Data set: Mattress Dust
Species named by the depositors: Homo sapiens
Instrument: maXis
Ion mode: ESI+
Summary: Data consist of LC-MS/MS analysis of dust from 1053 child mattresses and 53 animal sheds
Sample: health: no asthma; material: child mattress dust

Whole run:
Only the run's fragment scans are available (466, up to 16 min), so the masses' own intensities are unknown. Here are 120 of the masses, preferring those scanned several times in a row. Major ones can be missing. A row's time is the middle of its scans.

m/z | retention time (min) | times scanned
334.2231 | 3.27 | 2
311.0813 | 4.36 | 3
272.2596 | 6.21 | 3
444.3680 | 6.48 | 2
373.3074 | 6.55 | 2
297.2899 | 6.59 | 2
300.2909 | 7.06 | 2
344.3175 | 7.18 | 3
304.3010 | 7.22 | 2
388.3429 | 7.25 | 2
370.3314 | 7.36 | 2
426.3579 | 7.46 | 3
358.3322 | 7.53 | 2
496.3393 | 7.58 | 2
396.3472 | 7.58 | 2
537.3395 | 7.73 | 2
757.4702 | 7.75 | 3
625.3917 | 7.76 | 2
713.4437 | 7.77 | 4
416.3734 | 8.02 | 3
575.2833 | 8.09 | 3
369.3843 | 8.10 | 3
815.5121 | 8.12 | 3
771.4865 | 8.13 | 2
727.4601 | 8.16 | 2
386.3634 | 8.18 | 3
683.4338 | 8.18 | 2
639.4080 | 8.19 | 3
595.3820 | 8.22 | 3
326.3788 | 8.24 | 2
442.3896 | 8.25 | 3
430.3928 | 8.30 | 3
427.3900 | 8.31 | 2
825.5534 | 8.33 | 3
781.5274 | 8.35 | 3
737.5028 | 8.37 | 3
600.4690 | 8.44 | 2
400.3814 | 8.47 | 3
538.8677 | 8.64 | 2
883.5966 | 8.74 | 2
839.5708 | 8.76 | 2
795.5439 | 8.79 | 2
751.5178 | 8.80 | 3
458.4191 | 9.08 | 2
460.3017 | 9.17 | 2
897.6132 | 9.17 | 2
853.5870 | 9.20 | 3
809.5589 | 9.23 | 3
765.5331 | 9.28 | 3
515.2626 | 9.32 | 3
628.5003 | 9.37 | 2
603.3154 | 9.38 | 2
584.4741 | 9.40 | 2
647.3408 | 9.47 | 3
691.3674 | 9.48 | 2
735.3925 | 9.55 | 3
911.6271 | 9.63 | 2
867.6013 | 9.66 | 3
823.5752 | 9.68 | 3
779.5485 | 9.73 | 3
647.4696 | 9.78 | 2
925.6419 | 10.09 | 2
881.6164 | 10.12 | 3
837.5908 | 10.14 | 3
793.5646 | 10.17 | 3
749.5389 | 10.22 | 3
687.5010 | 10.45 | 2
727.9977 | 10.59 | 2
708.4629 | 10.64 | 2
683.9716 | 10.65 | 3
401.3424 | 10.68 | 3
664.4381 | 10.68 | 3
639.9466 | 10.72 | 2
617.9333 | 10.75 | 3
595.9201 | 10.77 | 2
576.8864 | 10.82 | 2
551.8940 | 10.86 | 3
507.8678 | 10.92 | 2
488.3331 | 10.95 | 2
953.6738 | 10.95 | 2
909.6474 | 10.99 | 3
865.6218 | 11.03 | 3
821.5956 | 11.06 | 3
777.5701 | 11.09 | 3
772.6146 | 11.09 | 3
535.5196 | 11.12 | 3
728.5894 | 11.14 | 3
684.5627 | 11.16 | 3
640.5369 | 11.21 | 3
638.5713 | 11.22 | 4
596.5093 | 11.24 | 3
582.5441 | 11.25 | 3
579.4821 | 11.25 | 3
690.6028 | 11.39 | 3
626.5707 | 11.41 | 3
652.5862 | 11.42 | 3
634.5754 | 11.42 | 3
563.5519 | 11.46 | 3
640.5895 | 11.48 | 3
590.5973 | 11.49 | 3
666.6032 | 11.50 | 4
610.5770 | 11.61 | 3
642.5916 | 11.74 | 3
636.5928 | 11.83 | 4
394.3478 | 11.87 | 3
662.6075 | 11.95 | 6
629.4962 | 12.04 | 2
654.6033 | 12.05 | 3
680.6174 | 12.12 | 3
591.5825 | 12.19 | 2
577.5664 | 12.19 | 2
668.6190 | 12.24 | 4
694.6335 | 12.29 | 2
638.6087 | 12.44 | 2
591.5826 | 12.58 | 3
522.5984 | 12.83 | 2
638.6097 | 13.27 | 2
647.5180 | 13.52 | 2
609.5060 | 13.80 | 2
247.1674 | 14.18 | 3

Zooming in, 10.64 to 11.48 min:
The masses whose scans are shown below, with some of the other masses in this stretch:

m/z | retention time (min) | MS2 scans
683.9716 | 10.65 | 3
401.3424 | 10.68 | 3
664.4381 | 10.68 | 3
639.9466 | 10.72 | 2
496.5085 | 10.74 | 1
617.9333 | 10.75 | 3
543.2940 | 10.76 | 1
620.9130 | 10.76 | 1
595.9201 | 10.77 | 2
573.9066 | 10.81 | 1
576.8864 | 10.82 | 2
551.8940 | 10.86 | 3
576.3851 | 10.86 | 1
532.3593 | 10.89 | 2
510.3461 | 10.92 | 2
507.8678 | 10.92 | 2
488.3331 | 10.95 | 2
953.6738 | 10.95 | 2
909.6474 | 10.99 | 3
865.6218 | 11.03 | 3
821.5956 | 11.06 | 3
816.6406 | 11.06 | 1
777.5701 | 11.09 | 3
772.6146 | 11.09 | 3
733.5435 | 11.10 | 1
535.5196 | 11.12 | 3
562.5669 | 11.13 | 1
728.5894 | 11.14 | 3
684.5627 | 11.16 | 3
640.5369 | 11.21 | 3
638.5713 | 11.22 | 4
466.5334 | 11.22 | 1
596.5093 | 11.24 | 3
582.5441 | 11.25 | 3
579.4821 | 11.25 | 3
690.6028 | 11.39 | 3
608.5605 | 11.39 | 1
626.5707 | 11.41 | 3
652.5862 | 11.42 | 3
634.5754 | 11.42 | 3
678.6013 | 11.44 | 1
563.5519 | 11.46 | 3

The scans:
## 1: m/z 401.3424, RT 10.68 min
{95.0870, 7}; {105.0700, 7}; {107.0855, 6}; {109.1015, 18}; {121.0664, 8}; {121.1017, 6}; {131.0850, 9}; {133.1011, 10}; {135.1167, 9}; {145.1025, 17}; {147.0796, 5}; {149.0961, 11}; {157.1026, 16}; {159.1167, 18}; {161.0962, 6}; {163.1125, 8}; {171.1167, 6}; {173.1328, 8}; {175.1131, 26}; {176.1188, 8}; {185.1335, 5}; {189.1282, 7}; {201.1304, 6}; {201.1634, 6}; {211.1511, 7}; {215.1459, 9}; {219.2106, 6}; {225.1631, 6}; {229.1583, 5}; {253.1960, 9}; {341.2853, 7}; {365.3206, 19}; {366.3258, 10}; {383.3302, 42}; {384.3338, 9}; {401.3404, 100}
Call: [M+H]+ of C27H44O2; a weak lead is CC(C)CCCC(C)C1CCC2C3C(=O)C=C4CCCC(O)C4(C)C3CCC12C or something close to it. Likely class: Steroids and steroid derivatives.
Peaks: 401.3404 = C27H45O2+ (precursor); 383.3302 = C27H43O+ (H2O lost); 365.3206 = C27H41+ (2 H2O lost); 341.2853 = C24H37O+ (C3H8O lost); 229.1583 = C16H21O+; 219.2106 = C16H27+; 201.1634 = C15H21+; 189.1282 = C13H17O+; 185.1335 = C14H17+; 175.1131 = C12H15O+; 173.1328 = C13H17+; 171.1167 = C13H15+; 163.1125 = C11H15O+; 161.0962 = C11H13O+; 159.1167 = C12H15+; 157.1026 = C12H13+; 149.0961 = C10H13O+; 147.0796 = C10H11O+; 145.1025 = C11H13+; 135.1167 = C10H15+; 131.0850 = C10H11+; 121.1017 = C9H13+; 121.0664 = C8H9O+; 109.1015 = C8H13+; 107.0855 = C8H11+; 105.0700 = C8H9+; 95.0870 = C7H11+

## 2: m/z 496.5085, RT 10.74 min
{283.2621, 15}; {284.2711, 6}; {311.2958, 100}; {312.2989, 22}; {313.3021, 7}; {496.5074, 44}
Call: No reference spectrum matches. Candidate ion formulas, none certain: C32H66NO2+, score 0.81. The first would be C32H65NO2 as [M+H]+. If C32H66NO2+: assigned ions: 311.2958 C20H39O2+, 283.2621 C18H35O2+.

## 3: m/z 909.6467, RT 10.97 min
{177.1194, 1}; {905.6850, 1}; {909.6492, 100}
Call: Tentative composition C46H94NaO15+. This ion alone may not settle the call.

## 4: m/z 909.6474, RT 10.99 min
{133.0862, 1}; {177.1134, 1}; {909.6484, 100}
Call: C46H94NaO15+; most likely C46H94O15 as [M+Na]+. No structure assigned. This ion alone may not settle the call.
Peaks: 909.6484 = C46H94NaO15+ (precursor); 177.1134 = C8H17O4+

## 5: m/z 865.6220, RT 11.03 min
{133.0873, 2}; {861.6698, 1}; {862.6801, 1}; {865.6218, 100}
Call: C44H90NaO14+; most likely C44H90O14 as [M+Na]+. No structure assigned. This ion alone may not settle the call.

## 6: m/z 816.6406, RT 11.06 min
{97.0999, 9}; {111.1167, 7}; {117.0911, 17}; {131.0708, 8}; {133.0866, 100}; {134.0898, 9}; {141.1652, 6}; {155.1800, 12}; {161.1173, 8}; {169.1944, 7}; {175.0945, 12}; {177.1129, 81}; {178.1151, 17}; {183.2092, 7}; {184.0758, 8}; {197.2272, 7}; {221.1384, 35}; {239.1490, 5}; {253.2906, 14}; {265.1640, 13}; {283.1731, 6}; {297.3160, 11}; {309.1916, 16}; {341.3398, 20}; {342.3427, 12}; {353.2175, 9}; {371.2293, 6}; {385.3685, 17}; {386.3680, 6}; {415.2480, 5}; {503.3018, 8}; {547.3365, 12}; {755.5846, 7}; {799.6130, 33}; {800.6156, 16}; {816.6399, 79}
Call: [M+NH4]+ of C42H86O13; a weak lead is CCCCCCCCCCCCCCCCCCOCCOCCOCCOCCOCCOCCOCCOCCOCCOCCOCCOCCO or something close to it.
Peaks: 816.6399 = C42H90NO13+ (precursor); 799.6130 = C42H87O13+ (NH3 lost); 755.5846 = C40H83O12+ (C2H7NO lost); 547.3365 = C24H51O13+; 503.3018 = C22H47O12+; 415.2480 = C25H35O5+; 385.3685 = C24H49O3+; 371.2293 = C16H35O9+; 353.2175 = C16H33O8+; 341.3398 = C22H45O2+; 309.1916 = C14H29O7+; 297.3160 = C20H41O+; 283.1731 = C12H27O7+; 265.1640 = C12H25O6+; 253.2906 = C18H37+; 239.1490 = C10H23O6+; 221.1384 = C10H21O5+; 197.2272 = C14H29+; 184.0758 = C12H10NO+; 183.2092 = C13H27+; 177.1129 = C8H17O4+; 175.0945 = C8H15O4+; 169.1944 = C12H25+; 161.1173 = C8H17O3+; 155.1800 = C11H23+; 141.1652 = C10H21+; 131.0708 = C6H11O3+; 117.0911 = C6H13O2+; 111.1167 = C8H15+; 97.0999 = C7H13+
Ranked candidates for C42H86O13 [M+NH4]+: 0.40 CCCCCCCCCCCCCCCCCCOCCOCCOCCOCCOCCOCCOCCOCCOCCOCCOCCOCCO; 0.03 CC(CCC(COCCOCCOCCOCCOCCOCCOCCOCCOCCOCCOCCOCCO)C(C)CC(C)(C)C)CC(C)(C)C; 0.57 none of these

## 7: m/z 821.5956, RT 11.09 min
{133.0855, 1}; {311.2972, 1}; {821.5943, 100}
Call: Comes out with scan 6, and together they fit one molecule, C42H86O13, as [M+NH4]+ there and [M+Na]+ here. [M+Na]+ of C42H86O13; a weak lead is CCCCCCCCCCCCCCCCCCOCCOCCOCCOCCOCCOCCOCCOCCOCCOCCOCCOCCO or something close to it. This ion alone may not settle the call.
Peaks: 821.5943 = C42H86NaO13+ (precursor); 311.2972 = C20H39O2+

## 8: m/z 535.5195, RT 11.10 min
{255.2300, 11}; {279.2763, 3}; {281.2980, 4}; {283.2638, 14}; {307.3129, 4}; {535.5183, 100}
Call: Tentative composition C34H67N2O2+.
Peaks: 535.5183 = C34H67N2O2+ (precursor); 307.3129 = C20H39N2+; 283.2638 = C18H35O2+; 281.2980 = C18H37N2+; 279.2763 = C18H35N2+; 255.2300 = C16H31O2+
Ranked candidates for C34H66N2O2 [M+H]+: 0.15 CCCCCCCCCCCCCCC1=NCCN1C(CC)OC(=O)CCCCCCCCCCCCC; 0.03 CCCCCCCCCCCCCCCC1(CCOC(=O)CCCCCCCCCCCCC)NC=CN1; 0.82 none of these

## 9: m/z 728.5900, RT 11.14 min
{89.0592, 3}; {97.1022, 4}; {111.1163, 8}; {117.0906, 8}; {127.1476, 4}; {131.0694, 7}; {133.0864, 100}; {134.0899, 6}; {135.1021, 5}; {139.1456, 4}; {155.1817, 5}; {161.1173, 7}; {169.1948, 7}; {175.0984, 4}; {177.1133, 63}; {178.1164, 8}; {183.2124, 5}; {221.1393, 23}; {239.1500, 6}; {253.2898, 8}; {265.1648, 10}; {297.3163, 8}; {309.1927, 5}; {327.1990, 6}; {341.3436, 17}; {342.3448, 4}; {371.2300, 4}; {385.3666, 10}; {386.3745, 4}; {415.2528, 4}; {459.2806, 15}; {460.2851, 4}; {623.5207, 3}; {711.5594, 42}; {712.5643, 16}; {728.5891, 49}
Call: [M+NH4]+ of C38H78O11; a weak lead is CCCCCCCCCCCCCCCCCCOCCOCCOCCOCCOCCOCCOCCOCCOCCOCCO or something close to it. Likely class: Organooxygen compounds.
Peaks: 728.5891 = C38H82NO11+ (precursor); 711.5594 = C38H79O11+ (NH3 lost); 459.2806 = C20H43O11+; 415.2528 = C18H39O10+; 385.3666 = C24H49O3+; 341.3436 = C22H45O2+; 309.1927 = C14H29O7+; 297.3163 = C20H41O+; 265.1648 = C12H25O6+; 253.2898 = C18H37+; 239.1500 = C10H23O6+; 183.2124 = C13H27+; 169.1948 = C12H25+; 161.1173 = C8H17O3+; 135.1021 = C6H15O3+; 131.0694 = C6H11O3+; 117.0906 = C6H13O2+; 111.1163 = C8H15+
Ranked candidates for C38H78O11 [M+NH4]+: 0.38 CCCCCCCCCCCCCCCCCCOCCOCCOCCOCCOCCOCCOCCOCCOCCOCCO; 0.62 none of these

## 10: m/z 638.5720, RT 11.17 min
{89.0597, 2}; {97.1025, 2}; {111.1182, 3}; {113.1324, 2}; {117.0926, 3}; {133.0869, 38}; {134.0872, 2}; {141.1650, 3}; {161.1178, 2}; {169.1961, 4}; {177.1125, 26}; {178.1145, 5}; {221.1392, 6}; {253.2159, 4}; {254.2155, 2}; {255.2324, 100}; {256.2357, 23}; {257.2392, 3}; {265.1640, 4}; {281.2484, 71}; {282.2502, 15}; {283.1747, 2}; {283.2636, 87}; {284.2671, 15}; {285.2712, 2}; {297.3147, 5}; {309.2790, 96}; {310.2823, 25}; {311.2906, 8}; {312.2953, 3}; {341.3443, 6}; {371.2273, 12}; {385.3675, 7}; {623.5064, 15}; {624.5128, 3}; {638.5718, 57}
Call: C39H76NO5+; most likely C39H76NO5 as [M]+. No structure assigned.
Peaks: 638.5718 = C39H76NO5+ (precursor); 385.3675 = C24H49O3+; 341.3443 = C22H45O2+; 311.2906 = C20H39O2+; 309.2790 = C20H37O2+; 297.3147 = C20H41O+; 283.2636 = C18H35O2+; 281.2484 = C18H33O2+; 255.2324 = C16H31O2+; 253.2159 = C16H29O2+
Ranked candidates for C39H76NO5 [M]+: 0.15 CCCCCCCCC=CCCCCCCCC(=O)OCC[N+](C)(CCO)CCOC(=O)CCCCCCCCCCCCC (in silico); 0.85 none of these

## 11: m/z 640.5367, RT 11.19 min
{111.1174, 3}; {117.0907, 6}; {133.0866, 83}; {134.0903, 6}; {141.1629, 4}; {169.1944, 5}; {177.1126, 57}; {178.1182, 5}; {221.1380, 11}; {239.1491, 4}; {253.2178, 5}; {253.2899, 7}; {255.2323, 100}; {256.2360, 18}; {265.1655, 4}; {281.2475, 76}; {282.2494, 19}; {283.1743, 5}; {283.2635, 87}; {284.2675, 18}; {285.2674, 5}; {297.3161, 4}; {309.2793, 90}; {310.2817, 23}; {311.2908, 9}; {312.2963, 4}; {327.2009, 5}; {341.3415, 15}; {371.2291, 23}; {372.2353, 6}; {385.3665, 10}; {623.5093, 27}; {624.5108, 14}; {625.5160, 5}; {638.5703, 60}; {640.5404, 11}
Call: [M+NH4]+ of C34H70O9; a weak lead is CCCCCCCCCCCCCCCCCCOCCOCCOCCOCCOCCOCCOCCOCCO or something close to it. Likely class: Organooxygen compounds.
Peaks: 640.5404 = C34H74NO9+ (precursor); 624.5108 = C33H70NO9+ (CH4 lost); 623.5093 = C34H71O9+ (NH3 lost); 371.2291 = C16H35O9+; 341.3415 = C22H45O2+; 327.2009 = C14H31O8+; 311.2908 = C20H39O2+; 309.2793 = C20H37O2+; 297.3161 = C20H41O+; 283.2635 = C18H35O2+; 283.1743 = C12H27O7+; 281.2475 = C18H33O2+; 255.2323 = C16H31O2+; 253.2899 = C18H37+; 253.2178 = C16H29O2+; 239.1491 = C10H23O6+; 169.1944 = C12H25+; 141.1629 = C10H21+; 117.0907 = C6H13O2+
Ranked candidates for C34H70O9 [M+NH4]+: 0.38 CCCCCCCCCCCCCCCCCCOCCOCCOCCOCCOCCOCCOCCOCCO; 0.62 none of these

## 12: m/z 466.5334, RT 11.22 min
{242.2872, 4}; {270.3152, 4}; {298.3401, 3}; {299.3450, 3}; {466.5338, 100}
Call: The ion is C32H68N+.

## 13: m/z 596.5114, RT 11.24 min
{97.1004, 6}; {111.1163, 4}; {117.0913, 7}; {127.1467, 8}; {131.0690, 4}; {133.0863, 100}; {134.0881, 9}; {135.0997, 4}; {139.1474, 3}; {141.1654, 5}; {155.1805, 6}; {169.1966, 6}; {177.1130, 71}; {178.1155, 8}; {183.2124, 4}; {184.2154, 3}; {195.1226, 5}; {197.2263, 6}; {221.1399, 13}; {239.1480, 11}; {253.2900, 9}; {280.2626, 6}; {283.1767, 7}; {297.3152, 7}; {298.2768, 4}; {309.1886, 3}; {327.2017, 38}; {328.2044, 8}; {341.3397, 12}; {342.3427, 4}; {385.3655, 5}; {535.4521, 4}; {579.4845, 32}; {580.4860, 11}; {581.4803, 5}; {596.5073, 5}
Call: [M+NH4]+ of C32H66O8; a weak lead is CCCCCCCCCCCCCCCCCCOCCOCCOCCOCCOCCOCCOCCO or something close to it. Likely class: Organooxygen compounds.
Peaks: 596.5073 = C32H70NO8+ (precursor); 579.4845 = C32H67O8+ (NH3 lost); 535.4521 = C30H63O7+ (C2H7NO lost); 327.2017 = C14H31O8+; 298.2768 = C18H36NO2+; 297.3152 = C20H41O+; 283.1767 = C12H27O7+; 280.2626 = C18H34NO+; 253.2900 = C18H37+; 239.1480 = C10H23O6+; 197.2263 = C14H29+; 195.1226 = C8H19O5+; 169.1966 = C12H25+; 155.1805 = C11H23+; 141.1654 = C10H21+; 135.0997 = C6H15O3+; 131.0690 = C6H11O3+; 127.1467 = C9H19+; 117.0913 = C6H13O2+; 97.1004 = C7H13+

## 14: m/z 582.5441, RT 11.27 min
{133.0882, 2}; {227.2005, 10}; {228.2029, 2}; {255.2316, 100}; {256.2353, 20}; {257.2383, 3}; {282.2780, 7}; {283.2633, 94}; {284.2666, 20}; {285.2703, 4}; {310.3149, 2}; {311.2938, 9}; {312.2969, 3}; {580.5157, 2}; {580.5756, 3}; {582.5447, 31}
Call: Tentative composition C36H72NO4+.
Peaks: 582.5447 = C36H72NO4+ (precursor); 311.2938 = C20H39O2+; 283.2633 = C18H35O2+; 282.2780 = C18H36NO+; 255.2316 = C16H31O2+; 227.2005 = C14H27O2+

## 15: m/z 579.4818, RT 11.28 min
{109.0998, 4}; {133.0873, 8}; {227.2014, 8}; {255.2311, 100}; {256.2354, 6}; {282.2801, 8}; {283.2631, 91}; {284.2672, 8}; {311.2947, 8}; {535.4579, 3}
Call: Elutes with scan 13, and the two masses fit one molecule, C32H66O8, as [M+NH4]+ there and [M+H]+ here. That would make the ion C32H67O8+.
Peaks: 311.2947 = C20H39O2+; 283.2631 = C18H35O2+; 255.2311 = C16H31O2+; 227.2014 = C14H27O2+

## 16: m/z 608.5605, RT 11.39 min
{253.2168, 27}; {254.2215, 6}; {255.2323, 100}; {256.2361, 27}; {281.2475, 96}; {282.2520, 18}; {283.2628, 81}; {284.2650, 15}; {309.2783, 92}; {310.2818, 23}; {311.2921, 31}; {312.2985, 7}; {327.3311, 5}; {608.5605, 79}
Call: Tentative composition C38H74NO4+.
Peaks: 608.5605 = C38H74NO4+ (precursor); 311.2921 = C20H39O2+; 309.2783 = C20H37O2+; 283.2628 = C18H35O2+; 281.2475 = C18H33O2+; 255.2323 = C16H31O2+; 253.2168 = C16H29O2+
Ranked candidates for C38H74NO4 [M]+: 0.20 CCCCCCCCC=CCCCCCCCC(=O)OCC[N+](C)(C)CCOC(=O)CCCCCCCCCCCCC (in silico); 0.80 none of these

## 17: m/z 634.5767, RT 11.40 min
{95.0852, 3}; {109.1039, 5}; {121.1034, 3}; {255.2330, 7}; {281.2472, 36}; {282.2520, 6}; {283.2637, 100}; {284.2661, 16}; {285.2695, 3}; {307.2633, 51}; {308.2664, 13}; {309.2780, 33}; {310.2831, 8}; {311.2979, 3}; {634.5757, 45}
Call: C40H76NO4+; most likely C40H76NO4 as [M]+. No structure assigned.
Peaks: 634.5757 = C40H76NO4+ (precursor); 309.2780 = C20H37O2+; 307.2633 = C20H35O2+; 283.2637 = C18H35O2+; 281.2472 = C18H33O2+; 255.2330 = C16H31O2+
Ranked candidates for C40H76NO4 [M]+: 0.20 CCCCCC=CCC=CCCCCCCCC(=O)OCC[N+](C)(C)CCOC(=O)CCCCCCCCCCCCCCC (in silico); 0.80 none of these

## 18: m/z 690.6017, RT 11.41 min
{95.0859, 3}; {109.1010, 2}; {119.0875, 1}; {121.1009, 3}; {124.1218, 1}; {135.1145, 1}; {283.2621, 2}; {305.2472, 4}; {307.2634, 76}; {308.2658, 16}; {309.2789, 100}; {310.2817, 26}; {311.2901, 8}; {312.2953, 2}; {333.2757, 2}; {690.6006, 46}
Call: C43H80NO5+; most likely C43H80NO5 as [M]+. No structure assigned.
Peaks: 690.6006 = C43H80NO5+ (precursor); 309.2789 = C20H37O2+; 307.2634 = C20H35O2+
Ranked candidates for C43H80NO5 [M]+: 0.34 CCCCCC=CCC=CCCCCCCCC(=O)OCC[N+](C)(CCO)CCOC(=O)CCCCCCCC=CCCCCCCCC; 0.66 none of these

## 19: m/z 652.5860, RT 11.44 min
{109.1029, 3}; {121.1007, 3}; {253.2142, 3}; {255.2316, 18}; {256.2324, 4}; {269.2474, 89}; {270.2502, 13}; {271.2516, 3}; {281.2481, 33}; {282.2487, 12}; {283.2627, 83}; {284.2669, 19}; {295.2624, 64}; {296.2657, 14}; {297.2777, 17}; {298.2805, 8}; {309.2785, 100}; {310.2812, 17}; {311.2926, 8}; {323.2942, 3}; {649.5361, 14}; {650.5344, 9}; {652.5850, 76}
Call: Tentative composition C40H78NO5+. This ion alone may not settle the call.
Peaks: 652.5850 = C40H78NO5+ (precursor); 311.2926 = C20H39O2+; 309.2785 = C20H37O2+; 297.2777 = C19H37O2+; 295.2624 = C19H35O2+; 283.2627 = C18H35O2+; 281.2481 = C18H33O2+; 269.2474 = C17H33O2+; 255.2316 = C16H31O2+

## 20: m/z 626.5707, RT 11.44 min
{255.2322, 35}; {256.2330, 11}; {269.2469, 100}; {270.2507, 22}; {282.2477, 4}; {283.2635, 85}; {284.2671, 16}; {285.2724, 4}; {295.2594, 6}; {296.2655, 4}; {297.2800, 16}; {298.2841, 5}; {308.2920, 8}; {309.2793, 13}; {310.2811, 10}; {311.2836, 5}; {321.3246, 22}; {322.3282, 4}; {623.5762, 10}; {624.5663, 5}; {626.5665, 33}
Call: Tentative composition C38H76NO5+. This ion alone may not settle the call.
Peaks: 626.5665 = C38H76NO5+ (precursor); 309.2793 = C20H37O2+; 308.2920 = C20H38NO+; 297.2800 = C19H37O2+; 283.2635 = C18H35O2+; 269.2469 = C17H33O2+; 255.2322 = C16H31O2+

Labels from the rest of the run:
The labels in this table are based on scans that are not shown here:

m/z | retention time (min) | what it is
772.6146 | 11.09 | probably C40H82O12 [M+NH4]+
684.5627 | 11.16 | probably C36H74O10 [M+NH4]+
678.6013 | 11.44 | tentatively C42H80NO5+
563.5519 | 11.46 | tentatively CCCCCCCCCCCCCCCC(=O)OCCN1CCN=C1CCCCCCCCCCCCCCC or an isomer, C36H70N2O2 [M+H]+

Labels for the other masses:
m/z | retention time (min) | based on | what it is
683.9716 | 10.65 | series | probably an ethoxylated polymer, one of a series 44.026 Da apart in neutral mass
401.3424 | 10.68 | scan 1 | tentatively CC(C)CCCC(C)C1CCC2C3C(=O)C=C4CCCC(O)C4(C)C3CCC12C or an isomer, C27H44O2 [M+H]+
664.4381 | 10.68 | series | probably an ethoxylated polymer, one of a series 44.026 Da apart in neutral mass
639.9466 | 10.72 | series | probably an ethoxylated polymer, one of a series 44.026 Da apart in neutral mass
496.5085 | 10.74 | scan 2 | not assigned
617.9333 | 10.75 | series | probably an ethoxylated polymer, one of a series 44.026 Da apart in neutral mass
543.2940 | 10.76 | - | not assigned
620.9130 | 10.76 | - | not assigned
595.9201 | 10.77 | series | probably an ethoxylated polymer, one of a series 44.026 Da apart in neutral mass
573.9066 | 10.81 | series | probably an ethoxylated polymer, one of a series 44.026 Da apart in neutral mass
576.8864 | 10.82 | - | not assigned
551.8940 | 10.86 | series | probably an ethoxylated polymer, one of a series 44.026 Da apart in neutral mass
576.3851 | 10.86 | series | probably an ethoxylated polymer, one of a series 44.026 Da apart in neutral mass
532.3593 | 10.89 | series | probably an ethoxylated polymer, one of a series 44.026 Da apart in neutral mass
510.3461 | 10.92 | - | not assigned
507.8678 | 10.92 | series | probably an ethoxylated polymer, one of a series 44.026 Da apart in neutral mass
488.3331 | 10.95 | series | probably an ethoxylated polymer, one of a series 44.026 Da apart in neutral mass
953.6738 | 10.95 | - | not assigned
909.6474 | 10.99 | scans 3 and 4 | probably C46H94O15 [M+Na]+
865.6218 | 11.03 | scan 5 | probably C44H90O14 [M+Na]+
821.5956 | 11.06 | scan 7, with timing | probably [M+Na]+ of the molecule that gives 816.6406 (C42H86O13), usually a lab contaminant
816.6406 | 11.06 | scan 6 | tentatively CCCCCCCCCCCCCCCCCCOCCOCCOCCOCCOCCOCCOCCOCCOCCOCCOCCOCCO or an isomer, C42H86O13 [M+NH4]+, usually a lab contaminant
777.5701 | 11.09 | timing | probably [M+Na]+ of the molecule that gives 772.6146 (C40H82O12)
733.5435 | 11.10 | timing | probably [M+Na]+ of the molecule that gives 728.5894 (C38H78O11), usually a lab contaminant
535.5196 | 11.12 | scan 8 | tentatively C34H67N2O2+
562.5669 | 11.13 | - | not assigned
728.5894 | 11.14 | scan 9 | tentatively CCCCCCCCCCCCCCCCCCOCCOCCOCCOCCOCCOCCOCCOCCOCCOCCO or an isomer, C38H78O11 [M+NH4]+, usually a lab contaminant
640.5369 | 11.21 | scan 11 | tentatively CCCCCCCCCCCCCCCCCCOCCOCCOCCOCCOCCOCCOCCOCCO or an isomer, C34H70O9 [M+NH4]+, usually a lab contaminant
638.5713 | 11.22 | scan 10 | probably C39H76NO5 [M]+
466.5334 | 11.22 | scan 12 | probably C32H68N+
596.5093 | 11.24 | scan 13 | tentatively CCCCCCCCCCCCCCCCCCOCCOCCOCCOCCOCCOCCOCCO or an isomer, C32H66O8 [M+NH4]+, usually a lab contaminant
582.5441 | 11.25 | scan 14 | tentatively C36H72NO4+
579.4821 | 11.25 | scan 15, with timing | probably [M+H]+ of the molecule that gives 596.5093 (tentatively CCCCCCCCCCCCCCCCCCOCCOCCOCCOCCOCCOCCOCCO or an isomer), usually a lab contaminant
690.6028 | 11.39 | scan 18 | probably C43H80NO5 [M]+
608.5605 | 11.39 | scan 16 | tentatively C38H74NO4+
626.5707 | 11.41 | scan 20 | tentatively C38H76NO5+
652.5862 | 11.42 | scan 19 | tentatively C40H78NO5+
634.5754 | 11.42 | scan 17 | probably C40H76NO4 [M]+

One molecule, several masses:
- At 11.06 min, 2 masses probably come from one molecule, tentatively CCCCCCCCCCCCCCCCCCOCCOCCOCCOCCOCCOCCOCCOCCOCCOCCOCCOCCO or an isomer (C42H86O13), usually a lab contaminant: 816.6406 [M+NH4]+ and 821.5956 [M+Na]+.
- At 11.09 min, 2 masses probably come from one molecule, C40H82O12: 772.6146 [M+NH4]+ and 777.5701 [M+Na]+.
- At 11.14 min, 2 masses probably come from one molecule, tentatively CCCCCCCCCCCCCCCCCCOCCOCCOCCOCCOCCOCCOCCOCCOCCOCCO or an isomer (C38H78O11), usually a lab contaminant: 728.5894 [M+NH4]+ and 733.5435 [M+Na]+.
- At 11.24 min, 2 masses probably come from one molecule, tentatively CCCCCCCCCCCCCCCCCCOCCOCCOCCOCCOCCOCCOCCO or an isomer (C32H66O8), usually a lab contaminant: 596.5093 [M+NH4]+ and 579.4821 [M+H]+.